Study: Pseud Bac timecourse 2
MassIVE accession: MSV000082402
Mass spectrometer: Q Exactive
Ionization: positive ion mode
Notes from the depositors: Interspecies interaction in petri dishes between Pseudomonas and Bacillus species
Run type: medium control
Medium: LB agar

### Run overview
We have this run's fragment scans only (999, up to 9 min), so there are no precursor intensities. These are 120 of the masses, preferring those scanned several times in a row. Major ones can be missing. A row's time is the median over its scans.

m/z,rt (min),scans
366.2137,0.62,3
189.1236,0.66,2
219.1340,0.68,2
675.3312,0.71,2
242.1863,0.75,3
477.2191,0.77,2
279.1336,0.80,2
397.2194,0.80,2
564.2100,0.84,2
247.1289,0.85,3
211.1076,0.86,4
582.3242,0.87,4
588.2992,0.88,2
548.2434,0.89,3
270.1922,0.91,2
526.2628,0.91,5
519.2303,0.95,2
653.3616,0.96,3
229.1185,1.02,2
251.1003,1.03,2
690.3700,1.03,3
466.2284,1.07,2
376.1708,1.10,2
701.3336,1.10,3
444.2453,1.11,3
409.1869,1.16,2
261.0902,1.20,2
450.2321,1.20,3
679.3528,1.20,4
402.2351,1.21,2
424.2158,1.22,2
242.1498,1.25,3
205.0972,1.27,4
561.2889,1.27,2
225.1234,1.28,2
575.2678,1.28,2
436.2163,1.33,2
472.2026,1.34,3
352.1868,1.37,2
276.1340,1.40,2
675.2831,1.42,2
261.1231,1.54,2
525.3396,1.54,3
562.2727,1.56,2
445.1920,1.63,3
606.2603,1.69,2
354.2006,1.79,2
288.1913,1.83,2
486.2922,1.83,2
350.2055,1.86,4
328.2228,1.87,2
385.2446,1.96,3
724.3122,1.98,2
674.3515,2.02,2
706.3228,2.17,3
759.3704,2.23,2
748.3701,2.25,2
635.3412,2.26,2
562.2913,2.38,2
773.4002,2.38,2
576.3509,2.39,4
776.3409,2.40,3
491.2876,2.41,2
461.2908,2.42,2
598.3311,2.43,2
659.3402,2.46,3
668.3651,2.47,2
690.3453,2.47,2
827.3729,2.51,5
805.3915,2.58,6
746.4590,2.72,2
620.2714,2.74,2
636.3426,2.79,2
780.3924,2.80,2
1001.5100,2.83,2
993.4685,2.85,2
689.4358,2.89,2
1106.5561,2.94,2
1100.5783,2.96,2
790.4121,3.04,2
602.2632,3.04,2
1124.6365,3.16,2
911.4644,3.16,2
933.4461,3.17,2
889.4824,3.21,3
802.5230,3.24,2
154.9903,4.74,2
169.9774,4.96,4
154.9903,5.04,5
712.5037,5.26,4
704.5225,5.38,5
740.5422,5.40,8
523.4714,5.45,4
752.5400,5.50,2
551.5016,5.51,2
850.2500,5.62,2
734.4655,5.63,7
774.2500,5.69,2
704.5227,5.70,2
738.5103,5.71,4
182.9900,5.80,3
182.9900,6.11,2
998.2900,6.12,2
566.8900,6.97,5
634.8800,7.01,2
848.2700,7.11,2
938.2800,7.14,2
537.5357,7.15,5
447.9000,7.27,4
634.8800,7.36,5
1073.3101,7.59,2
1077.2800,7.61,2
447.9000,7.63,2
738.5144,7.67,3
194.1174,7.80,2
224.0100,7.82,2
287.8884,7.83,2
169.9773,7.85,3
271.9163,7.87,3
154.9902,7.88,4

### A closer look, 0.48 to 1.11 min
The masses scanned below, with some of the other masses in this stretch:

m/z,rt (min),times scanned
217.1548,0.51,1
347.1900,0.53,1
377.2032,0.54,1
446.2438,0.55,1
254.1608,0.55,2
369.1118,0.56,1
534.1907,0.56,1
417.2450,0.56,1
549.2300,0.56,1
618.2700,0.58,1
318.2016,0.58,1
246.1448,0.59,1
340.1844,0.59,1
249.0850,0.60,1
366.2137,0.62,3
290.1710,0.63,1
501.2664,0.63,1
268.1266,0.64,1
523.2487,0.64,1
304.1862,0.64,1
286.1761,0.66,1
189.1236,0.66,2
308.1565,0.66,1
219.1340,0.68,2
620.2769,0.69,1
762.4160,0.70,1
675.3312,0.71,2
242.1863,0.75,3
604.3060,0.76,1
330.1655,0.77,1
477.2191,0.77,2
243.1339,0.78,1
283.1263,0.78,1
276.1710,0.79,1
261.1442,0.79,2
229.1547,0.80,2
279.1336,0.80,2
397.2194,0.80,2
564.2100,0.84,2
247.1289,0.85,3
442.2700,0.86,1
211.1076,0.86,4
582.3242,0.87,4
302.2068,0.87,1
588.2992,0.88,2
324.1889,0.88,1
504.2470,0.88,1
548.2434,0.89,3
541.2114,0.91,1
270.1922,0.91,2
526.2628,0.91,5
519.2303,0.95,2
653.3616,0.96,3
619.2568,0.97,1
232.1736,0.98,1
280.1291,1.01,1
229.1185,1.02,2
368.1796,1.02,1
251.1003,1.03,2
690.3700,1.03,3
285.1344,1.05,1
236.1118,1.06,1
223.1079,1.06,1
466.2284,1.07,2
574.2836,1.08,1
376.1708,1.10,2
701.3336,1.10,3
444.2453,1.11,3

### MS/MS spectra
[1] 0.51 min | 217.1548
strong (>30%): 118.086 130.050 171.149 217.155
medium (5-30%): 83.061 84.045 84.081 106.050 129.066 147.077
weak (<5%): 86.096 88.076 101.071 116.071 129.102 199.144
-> C10H21N2O3+; most likely C10H20N2O3 as [M+H]+. No structure assigned. Class: Carboxylic acids and derivatives.
Peak formulas, by exact mass: 217.155 = precursor | 199.144 = C10H19N2O2+ | 171.149 = C9H19N2O+ | 147.077 = C5H11N2O3+ | 130.050 = C5H8NO3+ | 129.102 = C6H13N2O+ | 129.066 = C5H9N2O2+ | 118.086 = C5H12NO2+ | 116.071 = C5H10NO2+ | 106.050 = C3H8NO3+ | 88.076 = C4H10NO+ | 86.096 = C5H12N+ | 84.081 = C5H10N+ | 84.045 = C4H6NO+ | 83.061 = C4H7N2+

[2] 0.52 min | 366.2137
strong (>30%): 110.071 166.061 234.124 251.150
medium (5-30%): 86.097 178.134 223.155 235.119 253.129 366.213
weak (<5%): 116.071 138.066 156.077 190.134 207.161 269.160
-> [M+H]+ of C17H27N5O4; a weak lead is CC(C)CC(N)C(=O)NC(Cc1cnc[nH]1)C(=O)N1CCCC1C(=O)O or something close to it.
Chance of each structure for C17H27N5O4 [M+H]+: 0.39 CC(C)CC(N)C(=O)NC(Cc1cnc[nH]1)C(=O)N1CCCC1C(=O)O | 0.17 CCC(C)C(N)C(=O)NC(Cc1cnc[nH]1)C(=O)N1CCCC1C(=O)O | 0.44 something else
Peak formulas, by exact mass: 366.213 = precursor | 253.129 = C11H17N4O3+ | 251.150 = C12H19N4O2+ | 235.119 = C11H15N4O2+ | 234.124 = C12H16N3O2+ | 223.155 = C11H19N4O+ | 178.134 = C10H16N3+ | 166.061 = C7H8N3O2+ | 156.077 = C6H10N3O2+ | 138.066 = C6H8N3O+ | 110.071 = C5H8N3+ | 86.097 = C5H12N+

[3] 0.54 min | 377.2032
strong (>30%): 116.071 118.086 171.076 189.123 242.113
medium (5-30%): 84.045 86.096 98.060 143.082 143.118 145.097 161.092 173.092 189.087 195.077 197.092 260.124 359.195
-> C15H29N4O7+; most likely C15H28N4O7 as [M+H]+. No structure assigned.
Chance of each structure for C15H28N4O7 [M+H]+: 0.17 CC(NC(=O)C(NC(=O)C(N)CO)C(C)O)C(=O)NC(C(=O)O)C(C)C (in silico) | 0.83 something else
Peak formulas, by exact mass: 260.124 = C10H18N3O5+ | 242.113 = C10H16N3O4+ | 197.092 = C9H13N2O3+ | 195.077 = C9H11N2O3+ | 189.123 = C8H17N2O3+ | 189.087 = C7H13N2O4+ | 173.092 = C7H13N2O3+ | 171.076 = C7H11N2O3+ | 161.092 = C6H13N2O3+ | 145.097 = C6H13N2O2+ | 143.118 = C7H15N2O+ | 143.082 = C6H11N2O2+ | 118.086 = C5H12NO2+ | 116.071 = C5H10NO2+ | 98.060 = C5H8NO+ | 86.096 = C5H12N+ | 84.045 = C4H6NO+

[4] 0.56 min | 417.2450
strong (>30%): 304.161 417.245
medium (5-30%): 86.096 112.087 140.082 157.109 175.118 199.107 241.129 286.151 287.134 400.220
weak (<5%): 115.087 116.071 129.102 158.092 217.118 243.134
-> C17H33N6O6+; most likely C17H32N6O6 as [M+H]+. No structure assigned.
Peak formulas, by exact mass: 417.245 = precursor | 400.220 = C17H30N5O6+ | 304.161 = C11H22N5O5+ | 287.134 = C11H19N4O5+ | 286.151 = C11H20N5O4+ | 241.129 = C10H17N4O3+ | 217.118 = C9H17N2O4+ | 199.107 = C9H15N2O3+ | 175.118 = C6H15N4O2+ | 158.092 = C6H12N3O2+ | 157.109 = C6H13N4O+ | 140.082 = C6H10N3O+ | 129.102 = C6H13N2O+ | 116.071 = C5H10NO2+ | 115.087 = C5H11N2O+ | 112.087 = C5H10N3+ | 86.096 = C5H12N+

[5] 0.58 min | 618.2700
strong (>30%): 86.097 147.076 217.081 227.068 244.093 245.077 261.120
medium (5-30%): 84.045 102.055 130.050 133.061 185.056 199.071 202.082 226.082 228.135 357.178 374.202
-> C24H40N7O12+; most likely C24H39N7O12 as [M+H]+. No structure assigned. Class: Polypeptides.
Peak formulas, by exact mass: 357.178 = C15H25N4O6+ | 261.120 = C9H17N4O5+ | 245.077 = C9H13N2O6+ | 244.093 = C9H14N3O5+ | 228.135 = C10H18N3O3+ | 227.068 = C10H7N6O+ | 226.082 = C9H12N3O4+ | 217.081 = C8H13N2O5+ | 202.082 = C7H12N3O4+ | 199.071 = C8H11N2O4+ | 147.076 = C5H11N2O3+ | 133.061 = C4H9N2O3+ | 130.050 = C5H8NO3+ | 102.055 = C4H8NO2+ | 86.097 = C5H12N+ | 84.045 = C4H6NO+

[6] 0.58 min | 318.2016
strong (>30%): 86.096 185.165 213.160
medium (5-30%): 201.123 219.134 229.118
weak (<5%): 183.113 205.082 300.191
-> [M+H]+ of C14H27N3O5; a weak lead is Ile-Ser-Val, CCC(C)C(N)C(=O)NC(CO)C(=O)NC(C(=O)O)C(C)C or something close to it. Class: Polypeptides.
Peak formulas, by exact mass: 300.191 = C14H26N3O4+ | 229.118 = C10H17N2O4+ | 219.134 = C9H19N2O4+ | 213.160 = C11H21N2O2+ | 201.123 = C9H17N2O3+ | 185.165 = C10H21N2O+ | 86.096 = C5H12N+

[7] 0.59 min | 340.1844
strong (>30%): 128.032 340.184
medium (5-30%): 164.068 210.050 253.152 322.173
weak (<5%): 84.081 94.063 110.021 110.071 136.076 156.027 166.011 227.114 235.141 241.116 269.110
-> Comes out with scan 6, and together they fit one molecule, C14H27N3O5, as [M+H]+ there and [M+Na]+ here. So this ion is probably C14H27N3NaO5+.
Peak formulas, by exact mass: 340.184 = precursor | 322.173 = C14H25N3NaO4+ | 269.110 = C10H18N2NaO5+ | 253.152 = C11H22N2NaO3+ | 164.068 = C7H11NNaO2+ | 128.032 = C3H7NNaO3+ | 110.071 = C5H8N3+ | 110.021 = C3H5NNaO2+ | 94.063 = C4H9NNa+

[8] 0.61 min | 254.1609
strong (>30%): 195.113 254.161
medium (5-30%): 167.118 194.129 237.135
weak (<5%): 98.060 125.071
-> [M+H]+ of C11H19N5O2; a weak lead is Verpacamide A, NC(N)=NCCCC1NC(=O)C2CCCN2C1=O or something close to it. Class: Carboxylic acids and derivatives.
Peak formulas, by exact mass: 254.161 = precursor | 237.135 = C11H17N4O2+ | 195.113 = C10H15N2O2+ | 194.129 = C10H16N3O+ | 167.118 = C9H15N2O+

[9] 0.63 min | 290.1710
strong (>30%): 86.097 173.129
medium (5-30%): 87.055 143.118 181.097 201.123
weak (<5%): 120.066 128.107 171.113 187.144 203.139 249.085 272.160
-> C12H24N3O5+; most likely C12H23N3O5 as [M+H]+. No structure assigned. Class: Carboxylic acids and derivatives.
Chance of each structure for C12H23N3O5 [M+H]+: 0.08 Leu-Ser-Ala, CC(C)CC(N)C(=O)NC(CO)C(=O)NC(C)C(=O)O | 0.07 Ser-Leu-Ala, CC(C)CC(NC(=O)C(N)CO)C(=O)NC(C)C(=O)O | 0.06 Gly-Leu-Thr, CC(C)CC(NC(=O)CN)C(=O)NC(C(=O)O)C(C)O | 0.79 something else
Peak formulas, by exact mass: 201.123 = C9H17N2O3+ | 181.097 = C9H13N2O2+ | 173.129 = C8H17N2O2+ | 143.118 = C7H15N2O+ | 128.107 = C7H14NO+ | 87.055 = C3H7N2O+ | 86.097 = C5H12N+

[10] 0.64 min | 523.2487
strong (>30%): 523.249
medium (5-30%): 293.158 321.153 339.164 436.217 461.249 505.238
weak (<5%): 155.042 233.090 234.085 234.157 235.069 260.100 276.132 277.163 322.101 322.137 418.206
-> C21H36N6NaO8+; most likely C21H36N6O8 as [M+Na]+. No structure assigned. Class: Polypeptides.
Peak formulas, by exact mass: 523.249 = precursor | 505.238 = C21H34N6NaO7+ | 461.249 = C20H34N6NaO5+ | 436.217 = C18H31N5NaO6+ | 418.206 = C18H29N5NaO5+ | 339.164 = C13H24N4NaO5+ | 276.132 = C12H19N3NaO3+ | 260.100 = C11H15N3NaO3+ | 234.157 = C11H21N3NaO+ | 234.085 = C9H13N3NaO3+ | 233.090 = C10H14N2NaO3+ | 155.042 = C4H8N2NaO3+

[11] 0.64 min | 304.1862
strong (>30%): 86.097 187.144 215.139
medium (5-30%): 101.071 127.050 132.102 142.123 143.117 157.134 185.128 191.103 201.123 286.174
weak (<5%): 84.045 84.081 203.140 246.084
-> C13H26N3O5+; most likely C13H25N3O5 as [M+H]+. No structure assigned. Class: Polypeptides.
Chance of each structure for C13H25N3O5 [M+H]+: 0.11 Leu-Ala-Thr, CC(C)CC(N)C(=O)NC(C)C(=O)NC(C(=O)O)C(C)O | 0.89 something else
Peak formulas, by exact mass: 215.139 = C10H19N2O3+ | 201.123 = C9H17N2O3+ | 191.103 = C7H15N2O4+ | 187.144 = C9H19N2O2+ | 185.128 = C9H17N2O2+ | 157.134 = C8H17N2O+ | 143.117 = C7H15N2O+ | 142.123 = C8H16NO+ | 132.102 = C6H14NO2+ | 127.050 = C5H7N2O2+ | 101.071 = C4H9N2O+ | 86.097 = C5H12N+

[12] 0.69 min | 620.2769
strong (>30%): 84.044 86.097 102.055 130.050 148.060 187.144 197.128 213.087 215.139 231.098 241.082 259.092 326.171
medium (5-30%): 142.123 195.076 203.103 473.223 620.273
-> C25H42N5O13+; most likely C25H41N5O13 as [M+H]+. No structure assigned. Class: Polypeptides.
Chance of each structure for C25H41N5O13 [M+H]+: 0.09 CC(C)CC(N)C(=O)NC(C(=O)NC(CCC(=O)O)C(=O)NC(CCC(=O)O)C(=O)NC(CCC(=O)O)C(=O)O)C(C)O (in silico) | 0.04 CCC(C)C(N)C(=O)NC(C(=O)NC(CCC(=O)O)C(=O)NC(CCC(=O)O)C(=O)NC(CCC(=O)O)C(=O)O)C(C)O (in silico) | 0.87 something else
Peak formulas, by exact mass: 620.273 = precursor | 326.171 = C15H24N3O5+ | 259.092 = C10H15N2O6+ | 241.082 = C10H13N2O5+ | 231.098 = C9H15N2O5+ | 215.139 = C10H19N2O3+ | 213.087 = C9H13N2O4+ | 203.103 = C8H15N2O4+ | 197.128 = C10H17N2O2+ | 195.076 = C9H11N2O3+ | 187.144 = C9H19N2O2+ | 148.060 = C5H10NO4+ | 142.123 = C8H16NO+ | 130.050 = C5H8NO3+ | 102.055 = C4H8NO2+ | 86.097 = C5H12N+ | 84.044 = C4H6NO+

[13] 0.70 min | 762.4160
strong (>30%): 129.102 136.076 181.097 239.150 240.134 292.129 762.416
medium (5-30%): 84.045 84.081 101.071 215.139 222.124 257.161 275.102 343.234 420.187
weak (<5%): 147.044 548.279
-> C35H56N9O10+; most likely C35H55N9O10 as [M+H]+. No structure assigned. Class: Polypeptides.
Chance of each structure for C35H55N9O10 [M+H]+: 0.21 CC(C)C(NC(=O)C1CCCN1C(=O)C(CCCCN)NC(=O)C(CCC(N)=O)NC(=O)C(CCC(N)=O)NC(=O)C(N)Cc1ccc(O)cc1)C(=O)O (in silico) | 0.79 something else
Peak formulas, by exact mass: 762.416 = precursor | 548.279 = C20H38N9O9+ | 292.129 = C14H18N3O4+ | 275.102 = C14H15N2O4+ | 257.161 = C11H21N4O3+ | 240.134 = C11H18N3O3+ | 239.150 = C11H19N4O2+ | 222.124 = C11H16N3O2+ | 215.139 = C10H19N2O3+ | 181.097 = C9H13N2O2+ | 147.044 = C9H7O2+ | 136.076 = C8H10NO+ | 129.102 = C6H13N2O+ | 101.071 = C4H9N2O+ | 84.081 = C5H10N+ | 84.045 = C4H6NO+

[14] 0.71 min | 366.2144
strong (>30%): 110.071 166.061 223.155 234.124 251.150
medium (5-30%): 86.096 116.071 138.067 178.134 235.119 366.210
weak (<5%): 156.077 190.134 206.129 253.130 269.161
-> [M+H]+ of C17H27N5O4; a weak lead is CC(C)CC(N)C(=O)NC(Cc1cnc[nH]1)C(=O)N1CCCC1C(=O)O or something close to it.
Chance of each structure for C17H27N5O4 [M+H]+: 0.39 CC(C)CC(N)C(=O)NC(Cc1cnc[nH]1)C(=O)N1CCCC1C(=O)O | 0.17 CCC(C)C(N)C(=O)NC(Cc1cnc[nH]1)C(=O)N1CCCC1C(=O)O | 0.44 something else
Peak formulas, by exact mass: 366.210 = precursor | 251.150 = C12H19N4O2+ | 235.119 = C11H15N4O2+ | 234.124 = C12H16N3O2+ | 223.155 = C11H19N4O+ | 206.129 = C11H16N3O+ | 178.134 = C10H16N3+ | 166.061 = C7H8N3O2+ | 138.067 = C6H8N3O+ | 116.071 = C5H10NO2+ | 110.071 = C5H8N3+ | 86.096 = C5H12N+

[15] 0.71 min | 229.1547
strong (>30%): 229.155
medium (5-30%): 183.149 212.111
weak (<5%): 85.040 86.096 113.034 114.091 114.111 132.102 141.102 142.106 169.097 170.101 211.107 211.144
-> Tentative composition C11H21N2O3+. Class: Carboxylic acids and derivatives.
Peak formulas, by exact mass: 229.155 = precursor | 211.144 = C11H19N2O2+ | 183.149 = C10H19N2O+ | 169.097 = C8H13N2O2+ | 141.102 = C7H13N2O+ | 132.102 = C6H14NO2+ | 114.091 = C6H12NO+ | 113.034 = C4H5N2O2+ | 86.096 = C5H12N+ | 85.040 = C3H5N2O+

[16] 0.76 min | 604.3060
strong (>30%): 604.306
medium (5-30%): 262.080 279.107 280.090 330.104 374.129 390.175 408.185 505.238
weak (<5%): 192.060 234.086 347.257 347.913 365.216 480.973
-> C26H43N7NaO8+; most likely C26H43N7O8 as [M+Na]+. No structure assigned. Class: Polypeptides.
Chance of each structure for C26H43N7O8 [M+Na]+: 0.14 CC(C)C(NC(=O)C1CCCN1C(=O)C(CCCCN)NC(=O)C(CCC(N)=O)NC(=O)C1CCC(=O)N1)C(=O)O (in silico) | 0.86 something else
Peak formulas, by exact mass: 604.306 = precursor | 505.238 = C21H34N6NaO7+ | 374.129 = C11H21N5NaO8+ | 280.090 = C10H15N3NaO5+ | 262.080 = C10H13N3NaO4+ | 234.086 = C9H13N3NaO3+

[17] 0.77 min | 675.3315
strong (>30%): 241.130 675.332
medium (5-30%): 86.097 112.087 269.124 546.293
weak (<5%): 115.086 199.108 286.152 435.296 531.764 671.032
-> Tentative composition C27H47N8O12+.
Peak formulas, by exact mass: 675.332 = precursor | 241.130 = C10H17N4O3+ | 199.108 = C9H15N2O3+ | 115.086 = C5H11N2O+ | 112.087 = C5H10N3+ | 86.097 = C5H12N+

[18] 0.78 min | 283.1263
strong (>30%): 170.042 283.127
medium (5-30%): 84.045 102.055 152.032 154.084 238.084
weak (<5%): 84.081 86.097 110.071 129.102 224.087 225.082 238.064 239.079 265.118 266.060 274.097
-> C11H20N2NaO5+; most likely C11H20N2O5 as [M+Na]+. No structure assigned. Class: Carboxylic acids and derivatives.
Chance of each structure for C11H20N2O5 [M+Na]+: 0.13 gamma-Glutamylleucine, CC(C)CC(NC(=O)CCC(N)C(=O)O)C(=O)O | 0.05 gamma-Glu-Ile, CCC(C)C(NC(=O)CCC(N)C(=O)O)C(=O)O | 0.04 Leu-Glu, CC(C)CC(N)C(=O)NC(CCC(=O)O)C(=O)O | 0.03 Glu-Leu, CC(C)CC(NC(=O)C(N)CCC(=O)O)C(=O)O | 0.75 something else
Peak formulas, by exact mass: 283.127 = precursor | 170.042 = C5H9NNaO4+ | 154.084 = C6H13NNaO2+ | 152.032 = C5H7NNaO3+ | 129.102 = C6H13N2O+ | 102.055 = C4H8NO2+ | 86.097 = C5H12N+ | 84.045 = C4H6NO+

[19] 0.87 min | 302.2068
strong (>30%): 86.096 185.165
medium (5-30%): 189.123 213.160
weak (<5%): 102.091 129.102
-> C14H28N3O4+; most likely C14H27N3O4 as [M+H]+. No structure assigned. Class: Polypeptides.
Peak formulas, by exact mass: 213.160 = C11H21N2O2+ | 189.123 = C8H17N2O3+ | 185.165 = C10H21N2O+ | 102.091 = C5H12NO+ | 86.096 = C5H12N+

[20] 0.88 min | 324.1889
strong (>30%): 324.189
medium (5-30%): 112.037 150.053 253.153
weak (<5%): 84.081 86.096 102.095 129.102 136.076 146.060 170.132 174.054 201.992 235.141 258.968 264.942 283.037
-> Comes out with scan 19, and the two masses fit one molecule, C14H27N3O4, as [M+H]+ there and [M+Na]+ here. The ion is then C14H27N3NaO4+.
Peak formulas, by exact mass: 324.189 = precursor | 253.153 = C11H22N2NaO3+ | 235.141 = C11H20N2NaO2+ | 150.053 = C6H9NNaO2+ | 146.060 = C9H8NO+ | 136.076 = C8H10NO+ | 129.102 = C6H13N2O+ | 112.037 = C3H7NNaO2+ | 86.096 = C5H12N+ | 84.081 = C5H10N+

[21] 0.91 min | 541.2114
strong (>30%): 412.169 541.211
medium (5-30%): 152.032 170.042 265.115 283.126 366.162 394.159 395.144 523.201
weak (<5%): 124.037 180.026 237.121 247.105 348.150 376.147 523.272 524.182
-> C21H34N4NaO11+; most likely C21H34N4O11 as [M+Na]+. No structure assigned. Class: Polypeptides.
Peak formulas, by exact mass: 541.211 = precursor | 523.201 = C21H32N4NaO10+ | 412.169 = C16H27N3NaO8+ | 376.147 = C16H23N3NaO6+ | 366.162 = C15H25N3NaO6+ | 348.150 = C11H26NO11+ | 283.126 = C11H20N2NaO5+ | 180.026 = C6H7NNaO4+ | 170.042 = C5H9NNaO4+ | 152.032 = C5H7NNaO3+ | 124.037 = C4H7NNaO2+

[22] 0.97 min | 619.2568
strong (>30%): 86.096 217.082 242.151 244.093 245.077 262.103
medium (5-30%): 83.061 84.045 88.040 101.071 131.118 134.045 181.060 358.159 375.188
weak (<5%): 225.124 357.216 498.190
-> C24H39N6O13+; most likely C24H38N6O13 as [M+H]+. No structure assigned. Class: Carboxylic acids and derivatives.
Chance of each structure for C24H38N6O13 [M+H]+: 0.16 CC(C)CC(NC(=O)C(CCC(=O)O)NC(=O)C(N)CC(=O)O)C(=O)NC(CCC(N)=O)C(=O)NC(CC(=O)O)C(=O)O (in silico) | 0.84 something else
Peak formulas, by exact mass: 375.188 = C15H27N4O7+ | 262.103 = C9H16N3O6+ | 245.077 = C9H13N2O6+ | 244.093 = C9H14N3O5+ | 242.151 = C11H20N3O3+ | 225.124 = C11H17N2O3+ | 217.082 = C8H13N2O5+ | 181.060 = C8H9N2O3+ | 134.045 = C4H8NO4+ | 131.118 = C6H15N2O+ | 101.071 = C4H9N2O+ | 88.040 = C3H6NO2+ | 86.096 = C5H12N+ | 84.045 = C4H6NO+ | 83.061 = C4H7N2+

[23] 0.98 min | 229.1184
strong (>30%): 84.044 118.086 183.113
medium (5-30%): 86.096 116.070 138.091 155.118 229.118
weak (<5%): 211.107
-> Putatively Pyroglutamylvaline (C10H16N2O4, [M+H]+): CC(C)C(NC(=O)C1CCC(=O)N1)C(=O)O. Belongs to Carboxylic acids and derivatives.
Peak formulas, by exact mass: 229.118 = precursor | 211.107 = C10H15N2O3+ | 183.113 = C9H15N2O2+ | 155.118 = C8H15N2O+ | 138.091 = C8H12NO+ | 118.086 = C5H12NO2+ | 116.070 = C5H10NO2+ | 86.096 = C5H12N+ | 84.044 = C4H6NO+ (*C1CCC(=O)N1)

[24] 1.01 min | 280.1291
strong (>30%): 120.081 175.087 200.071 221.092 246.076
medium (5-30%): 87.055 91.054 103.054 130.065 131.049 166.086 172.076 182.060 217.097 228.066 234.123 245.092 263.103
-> [M+H]+ of asparaginyl-phenylalanine (C13H17N3O4); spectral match. NC(=O)CC(N)C(=O)NC(Cc1ccccc1)C(=O)O. Class: Carboxylic acids and derivatives.
Peak formulas, by exact mass: 263.103 = C13H15N2O4+ | 245.092 = C13H13N2O3+ | 234.123 = C12H16N3O2+ | 221.092 = C11H13N2O3+ (*C(N)C(=O)NC(Cc1ccccc1)C(=O)O) | 217.097 = C12H13N2O2+ | 200.071 = C12H10NO2+ | 182.060 = C12H8NO+ | 175.087 = C10H11N2O+ | 172.076 = C11H10NO+ | 166.086 = C9H12NO2+ (*NC(Cc1ccccc1)C(=O)O) | 131.049 = C9H7O+ | 130.065 = C9H8N+ | 120.081 = C8H10N+ phenylalanine immonium | 103.054 = C8H7+ | 91.054 = C7H7+ benzyl/tropylium | 87.055 = C3H7N2O+

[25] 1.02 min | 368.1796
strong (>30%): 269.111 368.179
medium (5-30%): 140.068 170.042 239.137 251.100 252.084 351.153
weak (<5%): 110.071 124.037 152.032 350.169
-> C15H27N3NaO6+; most likely C15H27N3O6 as [M+Na]+. No structure assigned.
Peak formulas, by exact mass: 368.179 = precursor | 351.153 = C15H24N2NaO6+ | 350.169 = C15H25N3NaO5+ | 269.111 = C10H18N2NaO5+ | 252.084 = C10H15NNaO5+ | 251.100 = C10H16N2NaO4+ | 239.137 = C10H20N2NaO3+ | 170.042 = C5H9NNaO4+ | 152.032 = C5H7NNaO3+ | 140.068 = C5H11NNaO2+ | 124.037 = C4H7NNaO2+

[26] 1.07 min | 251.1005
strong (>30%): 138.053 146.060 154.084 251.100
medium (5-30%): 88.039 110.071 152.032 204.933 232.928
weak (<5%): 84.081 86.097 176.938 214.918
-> Comes out with scan 23, and together they fit one molecule, C10H16N2O4, as [M+H]+ there and [M+Na]+ here. So this ion is probably C10H16N2NaO4+.
Peak formulas, by exact mass: 251.100 = precursor | 154.084 = C6H13NNaO2+ | 152.032 = C5H7NNaO3+ | 146.060 = C9H8NO+ | 138.053 = C5H9NNaO2+ | 88.039 = C3H6NO2+

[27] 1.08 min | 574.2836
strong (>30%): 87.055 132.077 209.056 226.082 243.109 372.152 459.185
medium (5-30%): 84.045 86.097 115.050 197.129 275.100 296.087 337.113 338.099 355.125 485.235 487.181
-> C23H40N7O10+; most likely C23H39N7O10 as [M+H]+. No structure assigned.
Peak formulas, by exact mass: 485.235 = C20H33N6O8+ | 372.152 = C14H22N5O7+ | 355.125 = C14H19N4O7+ | 338.099 = C14H16N3O7+ | 296.087 = C12H14N3O6+ | 243.109 = C9H15N4O4+ | 226.082 = C9H12N3O4+ | 209.056 = C9H9N2O4+ | 197.129 = C10H17N2O2+ | 132.077 = C4H10N3O2+ | 115.050 = C4H7N2O2+ | 87.055 = C3H7N2O+ | 86.097 = C5H12N+ | 84.045 = C4H6NO+

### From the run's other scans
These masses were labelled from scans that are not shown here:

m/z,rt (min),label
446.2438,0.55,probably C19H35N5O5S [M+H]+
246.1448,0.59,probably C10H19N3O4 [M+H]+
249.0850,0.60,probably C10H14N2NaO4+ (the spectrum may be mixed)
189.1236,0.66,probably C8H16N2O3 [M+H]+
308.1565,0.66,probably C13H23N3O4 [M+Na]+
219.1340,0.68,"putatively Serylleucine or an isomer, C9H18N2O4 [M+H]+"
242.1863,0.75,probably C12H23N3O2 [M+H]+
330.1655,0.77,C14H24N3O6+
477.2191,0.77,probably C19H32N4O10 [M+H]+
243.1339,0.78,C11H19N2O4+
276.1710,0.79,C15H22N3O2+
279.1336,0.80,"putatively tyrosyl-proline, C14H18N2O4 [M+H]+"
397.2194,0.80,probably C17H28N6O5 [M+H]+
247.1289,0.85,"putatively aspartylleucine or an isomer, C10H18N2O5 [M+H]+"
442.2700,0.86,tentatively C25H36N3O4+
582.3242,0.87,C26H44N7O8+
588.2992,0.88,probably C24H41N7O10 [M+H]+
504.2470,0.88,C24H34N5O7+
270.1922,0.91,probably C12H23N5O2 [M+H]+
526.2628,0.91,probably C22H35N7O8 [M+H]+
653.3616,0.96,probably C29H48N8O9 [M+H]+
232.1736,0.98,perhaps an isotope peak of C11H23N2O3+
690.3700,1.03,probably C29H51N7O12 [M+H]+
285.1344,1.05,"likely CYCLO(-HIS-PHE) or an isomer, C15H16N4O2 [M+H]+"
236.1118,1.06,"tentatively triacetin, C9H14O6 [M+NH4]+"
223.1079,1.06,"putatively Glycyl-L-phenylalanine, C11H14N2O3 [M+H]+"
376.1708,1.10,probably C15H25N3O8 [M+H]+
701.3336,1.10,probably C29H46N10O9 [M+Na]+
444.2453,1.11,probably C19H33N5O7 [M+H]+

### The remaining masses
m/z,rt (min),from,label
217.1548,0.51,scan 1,probably C10H20N2O3 [M+H]+
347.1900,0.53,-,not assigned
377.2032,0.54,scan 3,probably C15H28N4O7 [M+H]+
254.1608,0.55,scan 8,"tentatively Verpacamide A or an isomer, C11H19N5O2 [M+H]+"
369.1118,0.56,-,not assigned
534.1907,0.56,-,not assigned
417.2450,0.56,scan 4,probably C17H32N6O6 [M+H]+
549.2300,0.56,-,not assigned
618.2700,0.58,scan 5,probably C24H39N7O12 [M+H]+
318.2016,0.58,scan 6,"tentatively Ile-Ser-Val or an isomer, C14H27N3O5 [M+H]+"
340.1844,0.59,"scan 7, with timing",probably [M+Na]+ of the molecule that gives 318.2016 (tentatively Ile-Ser-Val or an isomer)
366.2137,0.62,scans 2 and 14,"tentatively CC(C)CC(N)C(=O)NC(Cc1cnc[nH]1)C(=O)N1CCCC1C(=O)O or an isomer, C17H27N5O4 [M+H]+"
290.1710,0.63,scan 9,probably C12H23N3O5 [M+H]+
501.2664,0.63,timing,probably [M+H]+ of the molecule that gives 523.2487 (C21H36N6O8)
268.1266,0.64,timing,probably [M+Na]+ of the molecule that gives 246.1448 (C10H19N3O4)
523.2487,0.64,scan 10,probably C21H36N6O8 [M+Na]+
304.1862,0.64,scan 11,probably C13H25N3O5 [M+H]+
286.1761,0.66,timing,probably [M+H-H2O]+ of the molecule that gives 304.1862 (C13H25N3O5)
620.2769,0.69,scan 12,probably C25H41N5O13 [M+H]+
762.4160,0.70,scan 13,probably C35H55N9O10 [M+H]+
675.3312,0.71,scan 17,tentatively C27H47N8O12+
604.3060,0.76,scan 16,probably C26H43N7O8 [M+Na]+
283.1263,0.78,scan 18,probably C11H20N2O5 [M+Na]+
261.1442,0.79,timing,probably [M+H]+ of the molecule that gives 283.1263 (C11H20N2O5)
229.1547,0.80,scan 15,tentatively C11H21N2O3+
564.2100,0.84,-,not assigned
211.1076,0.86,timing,probably [M+H-2H2O]+ of the molecule that gives 247.1289 (putatively aspartylleucine or an isomer)
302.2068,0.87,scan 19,probably C14H27N3O4 [M+H]+
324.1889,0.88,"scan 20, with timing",probably [M+Na]+ of the molecule that gives 302.2068 (C14H27N3O4)
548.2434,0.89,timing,probably [M+Na]+ of the molecule that gives 526.2628 (C22H35N7O8)
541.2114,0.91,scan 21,probably C21H34N4O11 [M+Na]+
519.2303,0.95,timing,probably [M+H]+ of the molecule that gives 541.2114 (C21H34N4O11)
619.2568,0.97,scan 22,probably C24H38N6O13 [M+H]+
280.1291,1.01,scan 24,"putatively asparaginyl-phenylalanine, C13H17N3O4 [M+H]+"
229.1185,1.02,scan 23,"putatively Pyroglutamylvaline, C10H16N2O4 [M+H]+"
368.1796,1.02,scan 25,probably C15H27N3O6 [M+Na]+
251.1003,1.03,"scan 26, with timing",probably [M+Na]+ of the molecule that gives 229.1185 (putatively Pyroglutamylvaline)
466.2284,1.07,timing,probably [M+Na]+ of the molecule that gives 444.2453 (C19H33N5O7)
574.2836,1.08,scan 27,probably C23H39N7O10 [M+H]+

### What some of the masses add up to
- At 0.58 min, 2 masses probably come from one molecule, tentatively Ile-Ser-Val or an isomer (C14H27N3O5): 318.2016 [M+H]+ and 340.1844 [M+Na]+.
- At 0.59 min, 2 masses probably come from one molecule, C10H19N3O4: 246.1448 [M+H]+ and 268.1266 [M+Na]+.
- At 0.64 min, 2 masses probably come from one molecule, C21H36N6O8: 523.2487 [M+Na]+ and 501.2664 [M+H]+.
- At 0.64 min, 2 masses probably come from one molecule, C13H25N3O5: 304.1862 [M+H]+ and 286.1761 [M+H-H2O]+.
- At 0.78 min, 2 masses probably come from one molecule, C11H20N2O5: 283.1263 [M+Na]+ and 261.1442 [M+H]+.
- At 0.85 min, 2 masses probably come from one molecule, putatively aspartylleucine or an isomer (C10H18N2O5): 247.1289 [M+H]+ and 211.1076 [M+H-2H2O]+.
- At 0.87 min, 2 masses probably come from one molecule, C14H27N3O4: 302.2068 [M+H]+ and 324.1889 [M+Na]+.
- At 0.91 min, 2 masses probably come from one molecule, C21H34N4O11: 541.2114 [M+Na]+ and 519.2303 [M+H]+.
- At 0.91 min, 2 masses probably come from one molecule, C22H35N7O8: 526.2628 [M+H]+ and 548.2434 [M+Na]+.
- At 1.02 min, 2 masses probably come from one molecule, putatively Pyroglutamylvaline (C10H16N2O4): 229.1185 [M+H]+ and 251.1003 [M+Na]+.
- At 1.11 min, 2 masses probably come from one molecule, C19H33N5O7: 444.2453 [M+H]+ and 466.2284 [M+Na]+.